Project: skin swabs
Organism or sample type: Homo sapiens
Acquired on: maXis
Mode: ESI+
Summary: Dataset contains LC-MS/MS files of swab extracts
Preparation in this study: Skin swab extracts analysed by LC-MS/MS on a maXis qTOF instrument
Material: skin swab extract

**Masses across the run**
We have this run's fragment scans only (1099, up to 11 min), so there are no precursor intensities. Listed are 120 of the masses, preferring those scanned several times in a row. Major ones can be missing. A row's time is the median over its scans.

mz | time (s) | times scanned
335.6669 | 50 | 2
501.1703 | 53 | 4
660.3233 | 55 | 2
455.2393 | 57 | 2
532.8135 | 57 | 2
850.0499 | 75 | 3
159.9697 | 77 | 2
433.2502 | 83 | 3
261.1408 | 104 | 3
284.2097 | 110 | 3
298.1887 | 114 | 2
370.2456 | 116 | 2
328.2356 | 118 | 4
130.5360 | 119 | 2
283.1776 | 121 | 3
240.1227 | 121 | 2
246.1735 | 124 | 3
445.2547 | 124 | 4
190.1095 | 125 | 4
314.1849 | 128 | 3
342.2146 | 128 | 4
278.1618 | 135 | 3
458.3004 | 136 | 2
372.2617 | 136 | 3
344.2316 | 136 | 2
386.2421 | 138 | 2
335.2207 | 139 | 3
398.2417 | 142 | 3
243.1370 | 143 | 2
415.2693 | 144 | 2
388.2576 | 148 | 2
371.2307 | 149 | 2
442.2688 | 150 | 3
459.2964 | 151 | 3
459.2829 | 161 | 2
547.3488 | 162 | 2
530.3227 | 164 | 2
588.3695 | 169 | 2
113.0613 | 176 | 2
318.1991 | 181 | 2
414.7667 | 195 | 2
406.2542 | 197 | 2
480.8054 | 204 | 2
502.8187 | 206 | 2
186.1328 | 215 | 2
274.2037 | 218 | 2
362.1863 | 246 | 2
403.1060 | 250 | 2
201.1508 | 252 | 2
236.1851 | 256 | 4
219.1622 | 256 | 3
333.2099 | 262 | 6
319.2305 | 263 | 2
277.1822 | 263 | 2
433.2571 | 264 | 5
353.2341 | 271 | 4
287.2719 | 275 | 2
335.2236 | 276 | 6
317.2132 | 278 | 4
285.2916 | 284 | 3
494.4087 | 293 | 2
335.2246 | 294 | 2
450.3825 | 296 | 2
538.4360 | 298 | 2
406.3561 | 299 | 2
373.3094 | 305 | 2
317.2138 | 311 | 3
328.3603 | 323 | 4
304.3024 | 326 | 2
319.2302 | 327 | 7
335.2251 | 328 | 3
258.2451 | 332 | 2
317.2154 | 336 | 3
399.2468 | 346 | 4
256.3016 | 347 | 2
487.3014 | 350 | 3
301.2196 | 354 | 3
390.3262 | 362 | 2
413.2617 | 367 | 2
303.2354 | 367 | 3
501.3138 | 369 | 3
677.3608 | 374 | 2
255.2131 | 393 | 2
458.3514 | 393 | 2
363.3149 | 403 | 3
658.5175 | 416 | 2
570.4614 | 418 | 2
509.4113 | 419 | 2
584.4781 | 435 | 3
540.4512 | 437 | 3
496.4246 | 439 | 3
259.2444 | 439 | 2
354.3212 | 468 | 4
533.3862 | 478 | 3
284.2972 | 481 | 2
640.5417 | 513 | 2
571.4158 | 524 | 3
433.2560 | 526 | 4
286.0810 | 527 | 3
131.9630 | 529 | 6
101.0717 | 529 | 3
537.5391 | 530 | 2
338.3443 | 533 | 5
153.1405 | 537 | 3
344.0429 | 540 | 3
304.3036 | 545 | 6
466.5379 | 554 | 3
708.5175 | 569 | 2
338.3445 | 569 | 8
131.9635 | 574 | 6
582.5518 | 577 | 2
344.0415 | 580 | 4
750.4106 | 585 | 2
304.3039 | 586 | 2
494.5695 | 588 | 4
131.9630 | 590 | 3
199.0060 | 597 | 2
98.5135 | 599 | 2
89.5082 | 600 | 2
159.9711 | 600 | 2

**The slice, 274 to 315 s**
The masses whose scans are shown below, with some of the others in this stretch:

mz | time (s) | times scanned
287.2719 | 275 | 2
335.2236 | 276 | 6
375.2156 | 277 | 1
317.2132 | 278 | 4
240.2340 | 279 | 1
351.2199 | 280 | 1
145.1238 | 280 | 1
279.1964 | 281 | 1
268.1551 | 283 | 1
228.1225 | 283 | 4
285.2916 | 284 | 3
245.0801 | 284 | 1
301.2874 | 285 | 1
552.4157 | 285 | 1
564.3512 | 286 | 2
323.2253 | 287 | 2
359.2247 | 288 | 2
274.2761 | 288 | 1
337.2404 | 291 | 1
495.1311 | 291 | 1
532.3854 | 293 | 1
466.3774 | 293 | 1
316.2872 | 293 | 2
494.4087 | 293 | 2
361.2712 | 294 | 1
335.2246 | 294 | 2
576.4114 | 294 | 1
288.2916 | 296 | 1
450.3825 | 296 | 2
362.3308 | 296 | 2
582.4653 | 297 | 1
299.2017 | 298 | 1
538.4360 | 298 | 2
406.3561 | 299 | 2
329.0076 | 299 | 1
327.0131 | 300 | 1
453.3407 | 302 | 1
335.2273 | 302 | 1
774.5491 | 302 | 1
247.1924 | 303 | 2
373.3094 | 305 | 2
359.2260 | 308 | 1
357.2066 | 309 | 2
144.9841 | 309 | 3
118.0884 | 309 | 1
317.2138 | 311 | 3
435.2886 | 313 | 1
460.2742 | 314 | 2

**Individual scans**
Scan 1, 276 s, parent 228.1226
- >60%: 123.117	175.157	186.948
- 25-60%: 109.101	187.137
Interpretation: Ion formula C9H19NNaO4+; adduct and structure open. This ion alone may not settle the call.

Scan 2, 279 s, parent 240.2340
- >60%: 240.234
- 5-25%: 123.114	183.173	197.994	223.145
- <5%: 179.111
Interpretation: Tentative composition C15H30NO+. May be an in-source fragment.

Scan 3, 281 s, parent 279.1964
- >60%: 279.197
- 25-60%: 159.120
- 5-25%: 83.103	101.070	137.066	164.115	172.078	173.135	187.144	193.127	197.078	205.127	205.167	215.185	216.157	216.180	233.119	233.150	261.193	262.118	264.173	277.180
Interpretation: Tentative composition C17H27O3+. This scan alone may not settle the call.

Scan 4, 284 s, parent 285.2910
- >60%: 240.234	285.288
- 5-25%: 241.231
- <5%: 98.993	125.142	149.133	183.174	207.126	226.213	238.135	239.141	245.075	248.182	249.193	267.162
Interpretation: [M+H]+ of C17H36N2O; a weak lead is N-[3-(Dimethylamino)propyl]dodecanamide, CCCCCCCCCCCC(=O)NCCCN(C)C or something close to it. This scan alone may not settle the call. (p = 0.51).
Annotated peaks:
- 240.234 = C15H30NO+
- 285.288 = C17H37N2O+ (precursor)

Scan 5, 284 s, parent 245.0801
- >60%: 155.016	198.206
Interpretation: Tentative composition C12H14NaO4+. This ion alone may not settle the call.

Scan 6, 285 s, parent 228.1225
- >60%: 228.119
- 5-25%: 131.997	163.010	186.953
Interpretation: Tentative composition C9H19NNaO4+. This ion alone may not settle the call.

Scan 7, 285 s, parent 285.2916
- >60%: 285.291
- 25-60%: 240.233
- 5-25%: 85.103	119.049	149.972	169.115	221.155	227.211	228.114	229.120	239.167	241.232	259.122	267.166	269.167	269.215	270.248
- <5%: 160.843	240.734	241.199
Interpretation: Tentative composition C17H37N2O+. This scan alone may not settle the call.

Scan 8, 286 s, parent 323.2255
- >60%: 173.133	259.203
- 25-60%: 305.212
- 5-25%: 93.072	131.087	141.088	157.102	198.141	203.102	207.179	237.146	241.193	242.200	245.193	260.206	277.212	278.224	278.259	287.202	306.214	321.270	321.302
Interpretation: Tentative composition C19H31O4+. (p = 0.79).
Annotated peaks:
- 131.087 = C10H11+
- 157.102 = C12H13+
- 173.133 = C13H17+
- 237.146 = C14H21O3+
- 241.193 = C18H25+
- 259.203 = C18H27O+
- 287.202 = C19H27O2+
- 305.212 = C19H29O3+

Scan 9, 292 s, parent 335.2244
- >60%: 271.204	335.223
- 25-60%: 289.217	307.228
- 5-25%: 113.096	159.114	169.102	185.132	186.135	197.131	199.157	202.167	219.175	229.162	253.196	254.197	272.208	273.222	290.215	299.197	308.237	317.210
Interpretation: Likely formula C20H30O4 ([M+H]+, ion C20H31O4+). (p = 0.75).
Structure candidates for C20H30O4 [M+H]+, most likely first:
- 0.06 CC(C)C12CCC3(CCC4C(C)(C(=O)O)CCCC4(C)C3=O)C1O2
- 0.04 CC(C)C(=O)CCC1C(C=O)=CCC2C(C)(C(=O)O)CCCC12C
- 0.90 none of these
Annotated peaks:
- 113.096 = C7H13O+
- 169.102 = C13H13+
- 185.132 = C14H17+
- 219.175 = C15H23O+
- 253.196 = C19H25+
- 271.204 = C19H27O+
- 273.222 = C19H29O+
- 289.217 = C19H29O2+
- 299.197 = C20H27O2+
- 307.228 = C19H31O3+
- 317.210 = C20H29O3+
- 335.223 = C20H31O4+ (precursor)

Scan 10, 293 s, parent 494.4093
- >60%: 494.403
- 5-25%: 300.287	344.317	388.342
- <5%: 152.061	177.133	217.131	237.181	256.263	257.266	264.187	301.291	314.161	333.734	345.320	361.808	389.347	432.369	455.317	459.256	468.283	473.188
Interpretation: Likely formula C26H55NO7 ([M+H]+, ion C26H56NO7+). This scan alone may not settle the call. (p = 0.72).
Annotated peaks:
- 256.263 = C16H34NO+
- 300.287 = C18H38NO2+
- 344.317 = C20H42NO3+
- 388.342 = C22H46NO4+
- 432.369 = C24H50NO5+
- 494.403 = C26H56NO7+ (precursor)

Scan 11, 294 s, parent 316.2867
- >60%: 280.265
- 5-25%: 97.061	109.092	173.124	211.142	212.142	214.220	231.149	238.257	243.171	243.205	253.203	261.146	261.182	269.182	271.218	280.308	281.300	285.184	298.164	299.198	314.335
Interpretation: Tentative composition C18H38NO3+. This scan alone may not settle the call. Some main peaks are unassigned, so the spectrum may be mixed.

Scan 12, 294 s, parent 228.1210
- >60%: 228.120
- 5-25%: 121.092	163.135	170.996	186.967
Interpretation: Ion formula C9H19NNaO4+; adduct and structure open. This ion alone may not settle the call.

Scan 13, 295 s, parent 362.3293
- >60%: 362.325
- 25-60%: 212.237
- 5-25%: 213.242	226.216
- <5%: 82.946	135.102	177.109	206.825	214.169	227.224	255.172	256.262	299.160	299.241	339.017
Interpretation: [M+H]+ of C20H43NO4; a weak lead is 2-[2-[2-[2-(dodecylamino)ethoxy]ethoxy]ethoxy]ethanol, CCCCCCCCCCCCNCCOCCOCCOCCO or something close to it. (p = 0.69).
Annotated peaks:
- 212.237 = C14H30N+
- 362.325 = C20H44NO4+ (precursor)

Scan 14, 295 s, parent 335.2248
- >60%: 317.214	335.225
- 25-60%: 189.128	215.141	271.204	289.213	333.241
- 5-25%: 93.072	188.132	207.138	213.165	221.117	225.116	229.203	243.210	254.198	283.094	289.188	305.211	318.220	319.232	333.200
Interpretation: Tentative composition C20H31O4+. (p = 0.57).
Annotated peaks:
- 189.128 = C13H17O+
- 207.138 = C13H19O2+
- 213.165 = C16H21+
- 215.141 = C15H19O+
- 221.117 = C13H17O3+
- 243.210 = C18H27+
- 271.204 = C19H27O+
- 289.213 = C19H29O2+
- 305.211 = C19H29O3+
- 317.214 = C20H29O3+
- 335.225 = C20H31O4+ (precursor)

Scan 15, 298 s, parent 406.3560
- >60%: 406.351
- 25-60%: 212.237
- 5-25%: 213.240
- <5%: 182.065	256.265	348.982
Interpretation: Formula candidates: C22H48NO5+, score 0.08.

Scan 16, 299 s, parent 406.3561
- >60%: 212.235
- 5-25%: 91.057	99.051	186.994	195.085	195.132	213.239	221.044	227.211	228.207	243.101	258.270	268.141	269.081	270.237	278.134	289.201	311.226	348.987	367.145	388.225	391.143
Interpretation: Tentative composition C22H48NO5+. This scan alone may not settle the call.

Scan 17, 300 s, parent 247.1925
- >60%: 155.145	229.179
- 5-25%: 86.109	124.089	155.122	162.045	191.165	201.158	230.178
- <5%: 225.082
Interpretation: A weak lead: MG 10:0, C13H26O4, [M+H]+. This scan alone may not settle the call. (p = 0.56).
Annotated peaks:
- 191.165 = C10H23O3+
- 229.179 = C13H25O3+

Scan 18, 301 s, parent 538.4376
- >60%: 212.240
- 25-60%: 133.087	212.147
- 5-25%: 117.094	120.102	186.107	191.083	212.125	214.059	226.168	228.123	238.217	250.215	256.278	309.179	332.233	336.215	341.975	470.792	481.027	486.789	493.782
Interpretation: Tentative composition C28H60NO8+. This scan alone may not settle the call.

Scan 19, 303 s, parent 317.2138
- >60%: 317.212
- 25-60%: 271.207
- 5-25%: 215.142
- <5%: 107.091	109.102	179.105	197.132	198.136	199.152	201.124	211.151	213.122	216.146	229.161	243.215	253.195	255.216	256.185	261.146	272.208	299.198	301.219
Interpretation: Likely formula C20H28O3 ([M+H]+, ion C20H29O3+). (p = 0.78).
Annotated peaks:
- 109.102 = C8H13+
- 179.105 = C11H15O2+
- 197.132 = C15H17+
- 215.142 = C15H19O+
- 229.161 = C16H21O+
- 253.195 = C19H25+
- 261.146 = C16H21O3+
- 271.207 = C19H27O+
- 299.198 = C20H27O2+
- 317.212 = C20H29O3+ (precursor)

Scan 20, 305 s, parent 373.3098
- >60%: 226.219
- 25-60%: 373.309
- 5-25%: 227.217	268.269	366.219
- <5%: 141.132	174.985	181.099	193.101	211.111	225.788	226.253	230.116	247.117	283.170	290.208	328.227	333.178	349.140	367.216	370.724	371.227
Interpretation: Likely formula C20H40N2O4 ([M+H]+, ion C20H41N2O4+). This scan alone may not settle the call. (p = 0.74).
Structure candidates for C20H40N2O4 [M+H]+, most likely first:
- 0.26 CCCCCCCCCCCC(=O)NCCN(CCO)CCC(=O)OC
- 0.03 CCCCCCCCCCCC(=O)NCCN(CCO)CCOC(C)=O (in silico)
- 0.03 CCCCCCCCCCCC(=O)NCCN(CCO)CCCC(=O)O
- 0.68 none of these
Annotated peaks:
- 226.219 = C14H28NO+
- 373.309 = C20H41N2O4+ (precursor)

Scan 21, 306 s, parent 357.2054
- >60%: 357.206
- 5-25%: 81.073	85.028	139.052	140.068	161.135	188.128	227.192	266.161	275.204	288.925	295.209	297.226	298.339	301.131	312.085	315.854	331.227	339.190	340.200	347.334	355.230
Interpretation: Tentative composition C20H30NaO4+. This scan alone may not settle the call.

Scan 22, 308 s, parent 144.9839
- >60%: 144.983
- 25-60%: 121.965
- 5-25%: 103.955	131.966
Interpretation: Reads as chromium adduct ion (CrC2H7NO3+). (p = 0.86)

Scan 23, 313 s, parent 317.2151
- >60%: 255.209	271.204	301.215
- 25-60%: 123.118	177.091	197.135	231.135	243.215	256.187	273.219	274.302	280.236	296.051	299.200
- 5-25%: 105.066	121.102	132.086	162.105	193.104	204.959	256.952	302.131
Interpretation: Precursor loses C2H2O3 to 243.215. By mass alone: 123.118 C9H15+, 121.102 C9H13+.

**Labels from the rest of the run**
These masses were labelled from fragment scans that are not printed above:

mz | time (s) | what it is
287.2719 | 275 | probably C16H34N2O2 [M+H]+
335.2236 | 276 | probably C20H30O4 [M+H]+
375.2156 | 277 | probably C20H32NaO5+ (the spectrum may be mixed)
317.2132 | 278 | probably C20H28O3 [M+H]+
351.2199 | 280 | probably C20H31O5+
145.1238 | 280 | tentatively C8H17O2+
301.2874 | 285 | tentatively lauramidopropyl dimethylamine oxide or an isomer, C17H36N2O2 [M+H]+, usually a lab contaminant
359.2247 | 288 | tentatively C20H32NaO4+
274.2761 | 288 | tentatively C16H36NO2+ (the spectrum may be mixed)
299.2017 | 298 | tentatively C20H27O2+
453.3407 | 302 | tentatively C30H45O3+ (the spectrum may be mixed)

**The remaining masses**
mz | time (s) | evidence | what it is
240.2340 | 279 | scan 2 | tentatively C15H30NO+
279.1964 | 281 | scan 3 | tentatively C17H27O3+
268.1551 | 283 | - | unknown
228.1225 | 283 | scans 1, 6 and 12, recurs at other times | probably C9H19NNaO4+ (perhaps background, or a peak's tail)
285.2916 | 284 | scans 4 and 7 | tentatively N-[3-(Dimethylamino)propyl]dodecanamide or an isomer, C17H36N2O [M+H]+, usually a lab contaminant
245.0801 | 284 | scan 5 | tentatively C12H14NaO4+
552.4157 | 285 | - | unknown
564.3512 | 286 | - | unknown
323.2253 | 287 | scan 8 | tentatively C19H31O4+
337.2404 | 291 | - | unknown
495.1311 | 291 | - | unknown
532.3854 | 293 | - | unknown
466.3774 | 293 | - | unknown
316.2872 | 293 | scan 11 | tentatively C18H38NO3+ (the spectrum may be mixed)
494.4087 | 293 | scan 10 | probably C26H55NO7 [M+H]+, in a PEG-type series, so probably a contaminant
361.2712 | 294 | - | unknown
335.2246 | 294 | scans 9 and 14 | probably C20H30O4 [M+H]+
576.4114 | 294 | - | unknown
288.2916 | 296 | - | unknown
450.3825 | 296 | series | probably a PEG-type polymer or detergent, in a series with steps of C2H4O
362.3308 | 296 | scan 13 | tentatively 2-[2-[2-[2-(dodecylamino)ethoxy]ethoxy]ethoxy]ethanol or an isomer, C20H43NO4 [M+H]+, usually a lab contaminant
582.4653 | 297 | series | probably a PEG-type polymer or detergent, in a series with steps of C2H4O
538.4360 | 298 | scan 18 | tentatively C28H60NO8+, in a PEG-type series, so probably a contaminant
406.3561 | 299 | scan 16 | tentatively C22H48NO5+, in a PEG-type series, so probably a contaminant
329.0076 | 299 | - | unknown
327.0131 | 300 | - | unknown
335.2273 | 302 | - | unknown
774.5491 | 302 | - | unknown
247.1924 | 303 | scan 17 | tentatively MG 10:0, C13H26O4 [M+H]+
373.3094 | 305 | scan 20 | probably C20H40N2O4 [M+H]+
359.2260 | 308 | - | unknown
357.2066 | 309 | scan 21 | tentatively C20H30NaO4+
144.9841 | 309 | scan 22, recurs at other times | probably a chromium adduct ion (perhaps background, or a peak's tail)
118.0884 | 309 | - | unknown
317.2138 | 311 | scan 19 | probably C20H28O3 [M+H]+
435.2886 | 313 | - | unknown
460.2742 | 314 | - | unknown